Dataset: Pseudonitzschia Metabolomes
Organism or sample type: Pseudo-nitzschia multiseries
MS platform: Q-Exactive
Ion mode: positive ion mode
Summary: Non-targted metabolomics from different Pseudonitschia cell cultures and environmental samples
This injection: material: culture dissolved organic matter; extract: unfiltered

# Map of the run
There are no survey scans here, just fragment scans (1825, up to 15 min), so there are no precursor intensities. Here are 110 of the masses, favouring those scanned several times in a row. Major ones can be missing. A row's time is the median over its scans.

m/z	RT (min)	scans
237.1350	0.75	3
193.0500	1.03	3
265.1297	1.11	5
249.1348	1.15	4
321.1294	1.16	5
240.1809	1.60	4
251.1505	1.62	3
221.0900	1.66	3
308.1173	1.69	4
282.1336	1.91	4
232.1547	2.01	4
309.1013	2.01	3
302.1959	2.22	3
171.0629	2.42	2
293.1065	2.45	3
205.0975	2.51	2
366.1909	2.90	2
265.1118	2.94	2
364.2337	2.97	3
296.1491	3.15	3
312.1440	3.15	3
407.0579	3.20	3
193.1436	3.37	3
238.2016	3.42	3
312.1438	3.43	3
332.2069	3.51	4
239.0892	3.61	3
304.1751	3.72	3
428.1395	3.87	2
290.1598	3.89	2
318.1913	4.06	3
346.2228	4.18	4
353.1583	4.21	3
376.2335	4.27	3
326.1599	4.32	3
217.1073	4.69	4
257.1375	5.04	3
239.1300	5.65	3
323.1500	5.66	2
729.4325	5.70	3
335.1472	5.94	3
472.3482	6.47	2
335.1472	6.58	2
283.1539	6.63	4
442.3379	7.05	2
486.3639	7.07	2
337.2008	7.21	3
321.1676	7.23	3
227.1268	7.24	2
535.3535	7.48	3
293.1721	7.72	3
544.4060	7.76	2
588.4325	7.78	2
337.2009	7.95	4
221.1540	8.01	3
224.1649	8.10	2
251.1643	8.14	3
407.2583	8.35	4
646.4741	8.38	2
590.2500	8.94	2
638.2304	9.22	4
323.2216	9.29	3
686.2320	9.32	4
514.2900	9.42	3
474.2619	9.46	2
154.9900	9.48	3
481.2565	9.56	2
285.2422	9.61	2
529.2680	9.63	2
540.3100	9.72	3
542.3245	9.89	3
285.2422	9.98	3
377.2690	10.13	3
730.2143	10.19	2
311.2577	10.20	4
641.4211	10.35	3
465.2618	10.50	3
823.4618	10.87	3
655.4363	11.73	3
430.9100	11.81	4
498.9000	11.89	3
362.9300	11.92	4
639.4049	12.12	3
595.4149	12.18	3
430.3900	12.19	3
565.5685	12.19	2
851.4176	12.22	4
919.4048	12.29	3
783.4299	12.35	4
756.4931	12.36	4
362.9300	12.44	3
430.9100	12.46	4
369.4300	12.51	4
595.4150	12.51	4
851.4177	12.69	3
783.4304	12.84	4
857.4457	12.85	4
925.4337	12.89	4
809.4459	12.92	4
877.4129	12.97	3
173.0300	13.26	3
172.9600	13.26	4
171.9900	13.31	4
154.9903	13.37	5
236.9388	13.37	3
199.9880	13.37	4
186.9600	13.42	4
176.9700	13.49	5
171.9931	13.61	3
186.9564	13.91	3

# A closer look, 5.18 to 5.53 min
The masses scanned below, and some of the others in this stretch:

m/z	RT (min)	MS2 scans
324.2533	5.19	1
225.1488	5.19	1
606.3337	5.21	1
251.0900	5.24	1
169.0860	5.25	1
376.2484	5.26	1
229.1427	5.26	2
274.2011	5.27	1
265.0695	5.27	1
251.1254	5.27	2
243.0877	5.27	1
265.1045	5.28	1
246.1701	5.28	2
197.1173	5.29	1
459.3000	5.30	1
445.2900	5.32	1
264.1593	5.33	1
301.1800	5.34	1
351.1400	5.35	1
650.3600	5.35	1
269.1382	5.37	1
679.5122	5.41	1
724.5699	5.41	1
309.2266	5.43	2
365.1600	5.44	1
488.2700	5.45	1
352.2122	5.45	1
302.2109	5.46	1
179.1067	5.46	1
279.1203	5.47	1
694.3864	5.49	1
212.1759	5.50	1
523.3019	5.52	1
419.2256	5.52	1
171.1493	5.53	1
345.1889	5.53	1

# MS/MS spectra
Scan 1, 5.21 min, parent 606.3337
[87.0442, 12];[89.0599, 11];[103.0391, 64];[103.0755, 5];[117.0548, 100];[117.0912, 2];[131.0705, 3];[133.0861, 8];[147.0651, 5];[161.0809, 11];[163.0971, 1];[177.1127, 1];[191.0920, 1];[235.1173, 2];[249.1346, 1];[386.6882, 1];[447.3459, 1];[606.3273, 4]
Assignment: [M+NH4]+ of C25H48O15, probably COC(=O)COCCOCCOCCOCCOCCOCCOCCOCCOCCOCCOCC(=O)O. (p = 0.71).
Fragment ions:
  606.3273 precursor
  161.0809 C7H13O4+ (*CCOCCOCC(=O)OC)
  147.0651 C6H11O4+
  133.0861 C6H13O3+
  117.0548 C5H9O3+ (*CCOCC(=O)OC)
  103.0755 C5H11O2+
  103.0391 C4H7O3+
  89.0599 C4H9O2+
  87.0442 C4H7O2+
Chance of each structure for C25H48O15 [M+NH4]+:
  COC(=O)COCCOCCOCCOCCOCCOCCOCCOCCOCCOCCOCC(=O)O, p=71%
  other, p=29%

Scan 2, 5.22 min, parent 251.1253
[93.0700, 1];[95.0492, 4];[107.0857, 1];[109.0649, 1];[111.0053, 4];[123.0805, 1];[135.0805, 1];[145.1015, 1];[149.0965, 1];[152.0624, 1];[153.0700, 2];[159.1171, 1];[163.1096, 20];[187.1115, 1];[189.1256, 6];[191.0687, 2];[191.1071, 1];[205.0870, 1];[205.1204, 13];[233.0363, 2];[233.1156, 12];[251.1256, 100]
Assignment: Ion C12H20NaO4+, likely [M+Na]+ of C12H20O4; structure open. (p = 0.80).
Fragment ions:
  251.1256 precursor
  233.1156 C12H18NaO3+
  205.1204 C11H18NaO2+
  191.1071 C12H15O2+
  191.0687 C9H12NaO3+
  189.1256 C11H18NaO+
  163.1096 C9H16NaO+
  159.1171 C12H15+
  149.0965 C10H13O+
  145.1015 C11H13+
  135.0805 C9H11O+
  123.0805 C8H11O+
  111.0053 C3H4NaO3+
  109.0649 C7H9O+
  107.0857 C8H11+
  95.0492 C6H7O+
  93.0700 C7H9+

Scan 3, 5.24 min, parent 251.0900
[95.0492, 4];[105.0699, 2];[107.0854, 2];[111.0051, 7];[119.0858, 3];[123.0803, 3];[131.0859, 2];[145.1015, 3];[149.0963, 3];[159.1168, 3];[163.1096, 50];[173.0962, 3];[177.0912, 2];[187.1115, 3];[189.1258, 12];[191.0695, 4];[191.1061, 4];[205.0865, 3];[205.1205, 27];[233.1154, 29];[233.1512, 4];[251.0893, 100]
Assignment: Ion C11H16NaO5+, likely [M+Na]+ of C11H16O5; structure open.

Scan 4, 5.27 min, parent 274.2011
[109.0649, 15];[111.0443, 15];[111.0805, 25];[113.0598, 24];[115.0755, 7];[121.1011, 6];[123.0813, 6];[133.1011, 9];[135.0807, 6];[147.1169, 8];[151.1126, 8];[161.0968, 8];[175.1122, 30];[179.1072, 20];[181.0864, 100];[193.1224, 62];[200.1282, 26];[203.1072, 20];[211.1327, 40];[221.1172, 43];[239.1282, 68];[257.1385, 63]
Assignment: Composition C14H28NO4+; not identified further.

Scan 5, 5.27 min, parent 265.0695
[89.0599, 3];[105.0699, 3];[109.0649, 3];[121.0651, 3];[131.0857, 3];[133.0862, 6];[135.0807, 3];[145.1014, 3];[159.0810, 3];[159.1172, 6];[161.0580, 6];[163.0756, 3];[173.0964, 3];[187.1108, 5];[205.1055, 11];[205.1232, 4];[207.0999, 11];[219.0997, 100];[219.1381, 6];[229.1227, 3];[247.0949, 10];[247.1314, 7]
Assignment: Composition C12H10N4NaO2+; not identified further. This ion alone may not settle the call.

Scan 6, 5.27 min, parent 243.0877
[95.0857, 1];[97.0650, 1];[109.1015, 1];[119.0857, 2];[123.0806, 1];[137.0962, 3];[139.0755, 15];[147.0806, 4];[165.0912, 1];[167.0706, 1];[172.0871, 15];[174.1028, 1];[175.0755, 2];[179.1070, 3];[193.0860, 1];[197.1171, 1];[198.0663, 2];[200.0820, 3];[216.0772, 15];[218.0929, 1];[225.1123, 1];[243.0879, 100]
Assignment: [M+H]+ of C12H10N4O2; probably lumichrome, Cc1cc2nc3[nH]c(=O)[nH]c(=O)c3nc2cc1C or a near isomer. (p = 0.84).
Fragment ions:
  243.0879 precursor
  216.0772 C11H10N3O2+
  200.0820 C11H10N3O+
  198.0663 C11H8N3O+
  172.0871 C10H10N3+
  147.0806 C10H11O+
  119.0857 C9H11+
Chance of each structure for C12H10N4O2 [M+H]+:
  lumichrome, Cc1cc2nc3[nH]c(=O)[nH]c(=O)c3nc2cc1C, p=36%
  8,9-dimethyl-1H-pyrimido[5,4-c]cinnoline-2,4-dione, Cc1cc2nnc3c(=O)[nH]c(=O)[nH]c3c2cc1C, p=5%
  1,8-dimethylbenzo[g]pteridine-2,4-dione, Cc1ccc2nc3c(=O)[nH]c(=O)n(C)c3nc2c1, p=4%
  6,9-dimethyl-1H-benzo[g]pteridine-2,4-dione, Cc1ccc(C)c2nc3c(=O)[nH]c(=O)[nH]c3nc12, p=4%
  other, p=51%

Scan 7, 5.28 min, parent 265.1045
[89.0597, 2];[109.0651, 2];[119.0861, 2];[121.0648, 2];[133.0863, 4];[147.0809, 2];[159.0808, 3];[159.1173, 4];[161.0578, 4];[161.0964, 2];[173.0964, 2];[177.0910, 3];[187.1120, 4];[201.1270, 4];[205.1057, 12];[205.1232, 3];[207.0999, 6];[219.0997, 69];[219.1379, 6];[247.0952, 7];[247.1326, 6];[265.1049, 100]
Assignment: Ion C12H18NaO5+, likely [M+Na]+ of C12H18O5; structure open. (p = 0.78).
Fragment ions:
  265.1049 precursor
  247.0952 C12H16NaO4+
  219.0997 C11H16NaO3+
  207.0999 C10H16NaO3+
  161.0578 C8H10NaO2+
  159.0808 C11H11O+
  133.0863 C6H13O3+

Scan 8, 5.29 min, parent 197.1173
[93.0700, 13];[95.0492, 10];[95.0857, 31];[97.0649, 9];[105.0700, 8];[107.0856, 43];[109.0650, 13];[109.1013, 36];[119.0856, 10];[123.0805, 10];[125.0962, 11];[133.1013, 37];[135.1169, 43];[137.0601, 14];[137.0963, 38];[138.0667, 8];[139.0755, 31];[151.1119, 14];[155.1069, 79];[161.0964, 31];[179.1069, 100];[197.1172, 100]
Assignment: [M+H]+ of C11H16O3; best candidate, uncertain: Loliolide, CC1(C)CC(O)CC2(C)OC(=O)C=C12. (p = 0.54).
Fragment ions:
  197.1172 precursor
  179.1069 C11H15O2+
  161.0964 C11H13O+
  155.1069 C9H15O2+
  151.1119 C10H15O+
  139.0755 C8H11O2+
  137.0963 C9H13O+
  137.0601 C8H9O2+
  135.1169 C10H15+
  133.1013 C10H13+
  125.0962 C8H13O+
  123.0805 C8H11O+
  119.0856 C9H11+
  109.1013 C8H13+
  109.0650 C7H9O+
  107.0856 C8H11+
  105.0700 C8H9+
  97.0649 C6H9O+
  95.0857 C7H11+
  95.0492 C6H7O+
  93.0700 C7H9+
Chance of each structure for C11H16O3 [M+H]+:
  Loliolide, CC1(C)CC(O)CC2(C)OC(=O)C=C12, p=54%
  2-acetyl-4,4,6-trimethylcyclohexane-1,3-dione, CC(=O)C1C(=O)C(C)CC(C)(C)C1=O, p=3%
  other, p=43%

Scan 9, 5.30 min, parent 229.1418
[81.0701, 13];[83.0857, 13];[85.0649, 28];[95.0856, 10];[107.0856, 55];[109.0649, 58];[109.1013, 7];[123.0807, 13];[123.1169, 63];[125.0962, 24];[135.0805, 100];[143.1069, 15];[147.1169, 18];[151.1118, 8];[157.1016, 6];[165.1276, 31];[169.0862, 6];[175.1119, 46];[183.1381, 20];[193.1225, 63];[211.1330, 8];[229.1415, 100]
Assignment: Comes out with scan 2, and together they fit one molecule, C12H20O4, as [M+Na]+ there and [M+H]+ here. From this scan alone: Ion formula probably C10H22NaO4+. This ion alone may not settle the call. (p = 0.59).
Fragment ions:
  229.1415 precursor
  151.1118 C10H15O+
  143.1069 C8H15O2+
  125.0962 C8H13O+
  123.1169 C9H15+
  123.0807 C8H11O+
  109.1013 C8H13+
  109.0649 C7H9O+
  107.0856 C8H11+
  95.0856 C7H11+
  85.0649 C5H9O+
  83.0857 C6H11+
  81.0701 C6H9+

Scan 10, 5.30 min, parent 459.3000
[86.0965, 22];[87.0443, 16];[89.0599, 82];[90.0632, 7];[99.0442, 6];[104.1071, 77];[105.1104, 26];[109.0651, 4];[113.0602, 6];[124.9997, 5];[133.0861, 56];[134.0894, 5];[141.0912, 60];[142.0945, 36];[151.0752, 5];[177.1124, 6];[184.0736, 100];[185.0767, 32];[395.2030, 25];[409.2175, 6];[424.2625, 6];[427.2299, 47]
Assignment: Small ions: 141.0912 C8H13O2+, 133.0861 C6H13O3+, 113.0602 C6H9O2+, 104.1071 C5H14NO+, 99.0442 C5H7O2+, 89.0599 C4H9O2+, 87.0443 C4H7O2+, 86.0965 C5H12N+. Commonly read as 133.0861 (polyethylene glycol unit), 104.1071 (choline), 89.0599 (polyethylene glycol unit), though other structures fit. No formula scored well. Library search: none.

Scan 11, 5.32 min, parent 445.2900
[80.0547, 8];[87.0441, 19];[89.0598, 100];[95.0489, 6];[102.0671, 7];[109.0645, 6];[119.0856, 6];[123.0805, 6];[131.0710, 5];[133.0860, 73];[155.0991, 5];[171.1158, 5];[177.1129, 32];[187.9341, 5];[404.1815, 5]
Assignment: Small ions: 133.0860 C6H13O3+, 131.0710 C6H11O3+, 123.0805 C8H11O+, 119.0856 C9H11+, 89.0598 C4H9O2+, 87.0441 C4H7O2+. Commonly read as 133.0860 (polyethylene glycol unit), 89.0598 (polyethylene glycol unit), though other structures fit. Ranked ion formulas (unconfirmed): C22H41N2O7+, score 0.13. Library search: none.

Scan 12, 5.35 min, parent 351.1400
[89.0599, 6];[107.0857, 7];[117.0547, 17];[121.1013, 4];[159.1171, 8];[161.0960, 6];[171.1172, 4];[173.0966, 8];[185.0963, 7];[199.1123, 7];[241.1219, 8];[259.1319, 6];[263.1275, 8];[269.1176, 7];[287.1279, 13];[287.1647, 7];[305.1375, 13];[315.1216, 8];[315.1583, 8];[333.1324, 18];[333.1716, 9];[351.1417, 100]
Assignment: Small ions: 171.1172 C13H15+, 159.1171 C12H15+, 121.1013 C9H13+, 117.0547 C5H9O3+, 107.0857 C8H11+, 89.0599 C4H9O2+. Commonly read as 89.0599 (polyethylene glycol unit), though other structures fit. No formula scored well. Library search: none.

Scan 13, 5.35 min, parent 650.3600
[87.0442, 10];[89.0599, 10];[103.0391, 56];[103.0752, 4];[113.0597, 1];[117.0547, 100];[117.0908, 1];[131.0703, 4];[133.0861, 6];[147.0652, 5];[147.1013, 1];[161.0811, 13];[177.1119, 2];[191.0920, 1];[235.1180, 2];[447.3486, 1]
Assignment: [M+NH4]+ of C27H52O16, probably COC(=O)COCCOCCOCCOCCOCCOCCOCCOCCOCCOCCOCCOCC(=O)O. (p = 0.71).
Fragment ions:
  161.0811 C7H13O4+ (*CCOCCOCC(=O)OC)
  147.0652 C6H11O4+
  133.0861 C6H13O3+
  117.0547 C5H9O3+ (*CCOCC(=O)OC)
  103.0752 C5H11O2+
  103.0391 C4H7O3+
  89.0599 C4H9O2+
  87.0442 C4H7O2+
Chance of each structure for C27H52O16 [M+NH4]+:
  COC(=O)COCCOCCOCCOCCOCCOCCOCCOCCOCCOCCOCCOCC(=O)O, p=71%
  other, p=29%

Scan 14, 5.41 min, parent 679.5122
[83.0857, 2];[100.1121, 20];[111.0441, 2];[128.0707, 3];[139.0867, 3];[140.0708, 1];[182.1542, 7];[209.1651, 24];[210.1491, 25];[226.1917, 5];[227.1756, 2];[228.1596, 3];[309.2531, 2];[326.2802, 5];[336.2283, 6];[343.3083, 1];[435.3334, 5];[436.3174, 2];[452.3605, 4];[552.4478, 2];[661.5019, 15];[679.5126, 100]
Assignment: Tentatively O=C1CCCCC(=O)NCCCCCCNC(=O)CCCCC(=O)NCCCCCCNC(=O)CCCCC(=O)NCCCCCCN1 or a related isomer (C36H66N6O6, [M+H]+). (p = 0.51). Likely class: Lactams.
Fragment ions:
  679.5126 precursor
  661.5019 C36H65N6O5+
  552.4478 C30H58N5O4+
  452.3605 C24H46N5O3+
  436.3174 C24H42N3O4+
  435.3334 C24H43N4O3+
  343.3083 C18H39N4O2+
  336.2283 C18H30N3O3+
  326.2802 C18H36N3O2+
  228.1596 C12H22NO3+
  227.1756 C12H23N2O2+
  226.1917 C12H24N3O+
  210.1491 C12H20NO2+
  209.1651 C12H21N2O+
  182.1542 C11H20NO+
  140.0708 C7H10NO2+
  139.0867 C7H11N2O+
  128.0707 C6H10NO2+
  111.0441 C6H7O2+
  100.1121 C6H14N+
  83.0857 C6H11+
Chance of each structure for C36H66N6O6 [M+H]+:
  O=C1CCCCC(=O)NCCCCCCNC(=O)CCCCC(=O)NCCCCCCNC(=O)CCCCC(=O)NCCCCCCN1, p=35%
  other, p=65%

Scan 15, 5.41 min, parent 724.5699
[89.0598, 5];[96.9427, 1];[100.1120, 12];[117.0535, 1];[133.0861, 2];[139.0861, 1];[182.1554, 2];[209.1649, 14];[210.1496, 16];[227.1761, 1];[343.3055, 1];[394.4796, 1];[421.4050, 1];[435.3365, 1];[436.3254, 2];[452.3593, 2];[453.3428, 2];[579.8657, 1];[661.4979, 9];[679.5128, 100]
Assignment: Neutral losses: C2H7N to 679.5128. Small ions: 100.1120 C6H14N+. No formula scored well. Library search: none.

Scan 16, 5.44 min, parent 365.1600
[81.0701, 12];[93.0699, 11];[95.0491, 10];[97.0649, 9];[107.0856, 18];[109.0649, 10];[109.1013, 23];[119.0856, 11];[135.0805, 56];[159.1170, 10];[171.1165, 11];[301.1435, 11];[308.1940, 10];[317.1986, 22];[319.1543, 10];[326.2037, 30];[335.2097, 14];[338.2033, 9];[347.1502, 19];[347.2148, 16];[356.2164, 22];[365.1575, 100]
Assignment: Neutral losses: H2O to 347.1502, CH2O2 to 319.1543, CH2O2 + H2O to 301.1435. Small ions: 171.1165 C13H15+, 159.1170 C12H15+, 135.0805 C9H11O+, 119.0856 C9H11+, 109.1013 C8H13+, 109.0649 C7H9O+, 107.0856 C8H11+, 97.0649 C6H9O+, 95.0491 C6H7O+, 93.0699 C7H9+, 81.0701 C6H9+. No formula scored well. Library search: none.

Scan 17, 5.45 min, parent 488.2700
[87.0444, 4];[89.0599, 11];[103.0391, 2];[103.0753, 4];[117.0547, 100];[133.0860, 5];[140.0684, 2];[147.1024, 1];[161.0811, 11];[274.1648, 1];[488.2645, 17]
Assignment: Ion C20H42NO12+, likely [M+NH4]+ of C20H38O12; structure open. (p = 0.97).
Fragment ions:
  161.0811 C7H13O4+
  133.0860 C6H13O3+
  117.0547 C5H9O3+
  89.0599 C4H9O2+
  87.0444 C4H7O2+

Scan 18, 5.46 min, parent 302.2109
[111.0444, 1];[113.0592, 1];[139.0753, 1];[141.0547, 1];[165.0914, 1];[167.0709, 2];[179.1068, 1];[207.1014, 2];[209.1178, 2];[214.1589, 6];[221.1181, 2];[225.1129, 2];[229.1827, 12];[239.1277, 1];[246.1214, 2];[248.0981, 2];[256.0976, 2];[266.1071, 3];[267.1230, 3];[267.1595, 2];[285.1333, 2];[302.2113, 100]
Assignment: Small ions: 111.0444 C6H7O2+. Ranked ion formulas (unconfirmed): C19H28NO2+, score 0.29. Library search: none.

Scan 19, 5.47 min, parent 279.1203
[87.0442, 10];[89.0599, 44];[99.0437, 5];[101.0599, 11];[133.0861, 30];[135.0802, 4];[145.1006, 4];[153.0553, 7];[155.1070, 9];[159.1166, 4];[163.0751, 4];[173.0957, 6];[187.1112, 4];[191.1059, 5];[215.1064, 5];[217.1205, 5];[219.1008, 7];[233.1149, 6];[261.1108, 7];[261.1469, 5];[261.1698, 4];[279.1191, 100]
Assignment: Ion C13H20NaO5+, likely [M+Na]+ of C13H20O5; structure open. (p = 0.88).
Fragment ions:
  279.1191 precursor
  261.1108 C13H18NaO4+
  233.1149 C12H18NaO3+
  217.1205 C12H18NaO2+
  187.1112 C13H15O+
  173.0957 C12H13O+
  163.0751 C10H11O2+
  159.1166 C12H15+
  155.1070 C9H15O2+
  153.0553 C8H9O3+
  145.1006 C11H13+
  135.0802 C9H11O+
  133.0861 C6H13O3+
  101.0599 C5H9O2+
  99.0437 C5H7O2+
  89.0599 C4H9O2+
  87.0442 C4H7O2+

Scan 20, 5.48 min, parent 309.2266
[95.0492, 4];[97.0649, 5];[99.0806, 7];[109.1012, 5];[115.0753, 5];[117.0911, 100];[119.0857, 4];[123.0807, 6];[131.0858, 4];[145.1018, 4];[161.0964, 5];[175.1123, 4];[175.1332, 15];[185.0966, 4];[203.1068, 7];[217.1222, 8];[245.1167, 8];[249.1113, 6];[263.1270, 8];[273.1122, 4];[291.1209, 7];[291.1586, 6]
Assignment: Ion C15H33O6+, likely [M+H]+ of C15H32O6; structure open. This scan alone may not settle the call. (p = 0.75).
Fragment ions:
  175.1332 C9H19O3+
  161.0964 C11H13O+
  145.1018 C11H13+
  131.0858 C10H11+
  123.0807 C8H11O+
  117.0911 C6H13O2+
  115.0753 C6H11O2+
  109.1012 C8H13+
  99.0806 C6H11O+
  97.0649 C6H9O+
Chance of each structure for C15H32O6 [M+H]+:
  PPG (5), CC(O)COC(C)COC(C)COC(C)COC(C)CO, p=7%
  OCCCOCCCOCCCOCCCOCCCO, p=4%
  other, p=89%

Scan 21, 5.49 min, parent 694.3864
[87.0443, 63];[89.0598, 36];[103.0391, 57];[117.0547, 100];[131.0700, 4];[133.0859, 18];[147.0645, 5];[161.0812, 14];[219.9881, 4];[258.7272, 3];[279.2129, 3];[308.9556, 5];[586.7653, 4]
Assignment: [M+NH4]+ of C29H56O17; best candidate, uncertain: COC(=O)COCCOCCOCCOCCOCCOCCOCCOCCOCCOCCOCCOCCOCC(=O)O. (p = 0.61).
Fragment ions:
  161.0812 C7H13O4+
  147.0645 C6H11O4+
  133.0859 C6H13O3+
  131.0700 C6H11O3+
  117.0547 C5H9O3+
  103.0391 C4H7O3+
  89.0598 C4H9O2+
  87.0443 C4H7O2+
Chance of each structure for C29H56O17 [M+NH4]+:
  COC(=O)COCCOCCOCCOCCOCCOCCOCCOCCOCCOCCOCCOCCOCC(=O)O, p=61%
  other, p=39%

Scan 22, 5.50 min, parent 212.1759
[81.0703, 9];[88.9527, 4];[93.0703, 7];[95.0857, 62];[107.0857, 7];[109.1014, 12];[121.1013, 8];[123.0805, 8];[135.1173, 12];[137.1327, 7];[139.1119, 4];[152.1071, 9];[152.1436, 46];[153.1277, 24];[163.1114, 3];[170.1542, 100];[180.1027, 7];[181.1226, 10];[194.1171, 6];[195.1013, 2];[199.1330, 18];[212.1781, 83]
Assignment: Small ions: 170.1542 C10H20NO+, 153.1277 C10H17O+, 152.1436 C10H18N+, 152.1071 C9H14NO+, 137.1327 C10H17+, 135.1173 C10H15+, 123.0805 C8H11O+, 121.1013 C9H13+, 109.1014 C8H13+, 107.0857 C8H11+, 95.0857 C7H11+, 93.0703 C7H9+, 81.0703 C6H9+. Ranked ion formulas (unconfirmed): C11H22N3O+, score 0.45. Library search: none.

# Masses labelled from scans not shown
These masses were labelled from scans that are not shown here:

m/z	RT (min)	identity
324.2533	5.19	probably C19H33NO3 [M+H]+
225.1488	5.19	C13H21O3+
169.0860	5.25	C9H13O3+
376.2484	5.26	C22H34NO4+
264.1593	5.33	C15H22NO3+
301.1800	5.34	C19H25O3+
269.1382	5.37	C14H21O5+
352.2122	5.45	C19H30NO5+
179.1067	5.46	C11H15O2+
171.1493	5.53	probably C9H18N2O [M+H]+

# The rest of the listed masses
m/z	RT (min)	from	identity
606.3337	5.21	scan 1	likely COC(=O)COCCOCCOCCOCCOCCOCCOCCOCCOCCOCCOCC(=O)O, C25H48O15 [M+NH4]+, usually a lab contaminant
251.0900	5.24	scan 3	probably C11H16O5 [M+Na]+
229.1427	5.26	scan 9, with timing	tentatively C10H22NaO4+, though it may just be [M+H]+ of the molecule that gives 251.1254 (C12H20O4)
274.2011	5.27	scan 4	probably C14H28NO4+
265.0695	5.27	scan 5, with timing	probably [M+Na]+ of the molecule that gives 243.0877 (likely lumichrome or an isomer)
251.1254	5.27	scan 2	probably C12H20O4 [M+Na]+
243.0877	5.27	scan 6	likely lumichrome or an isomer, C12H10N4O2 [M+H]+
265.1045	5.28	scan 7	probably C12H18O5 [M+Na]+
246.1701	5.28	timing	probably [M+NH4]+ of the molecule that gives 251.1254 (C12H20O4)
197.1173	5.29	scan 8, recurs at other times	tentatively Loliolide, C11H16O3 [M+H]+ (perhaps background, or a peak's tail)
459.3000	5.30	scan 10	no label
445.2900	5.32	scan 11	no label
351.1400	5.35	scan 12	no label
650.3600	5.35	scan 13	likely COC(=O)COCCOCCOCCOCCOCCOCCOCCOCCOCCOCCOCCOCC(=O)O, C27H52O16 [M+NH4]+, usually a lab contaminant
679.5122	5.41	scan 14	tentatively O=C1CCCCC(=O)NCCCCCCNC(=O)CCCCC(=O)NCCCCCCNC(=O)CCCCC(=O)NCCCCCCN1 or an isomer, C36H66N6O6 [M+H]+, usually a lab contaminant
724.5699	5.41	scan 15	no label
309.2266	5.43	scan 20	probably C15H32O6 [M+H]+
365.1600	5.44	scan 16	no label
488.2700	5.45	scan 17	probably C20H38O12 [M+NH4]+
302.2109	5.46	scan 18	no label
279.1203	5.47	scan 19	probably C13H20O5 [M+Na]+
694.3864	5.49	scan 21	tentatively COC(=O)COCCOCCOCCOCCOCCOCCOCCOCCOCCOCCOCCOCCOCC(=O)O, C29H56O17 [M+NH4]+, usually a lab contaminant
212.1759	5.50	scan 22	no label
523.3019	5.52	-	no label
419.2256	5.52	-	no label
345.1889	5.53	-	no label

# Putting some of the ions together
- At 5.27 min, 2 masses probably come from one molecule, C12H20O4: 251.1254 [M+Na]+ and 246.1701 [M+NH4]+.
- At 5.27 min, 2 masses probably come from one molecule, likely lumichrome or an isomer (C12H10N4O2): 243.0877 [M+H]+ and 265.0695 [M+Na]+.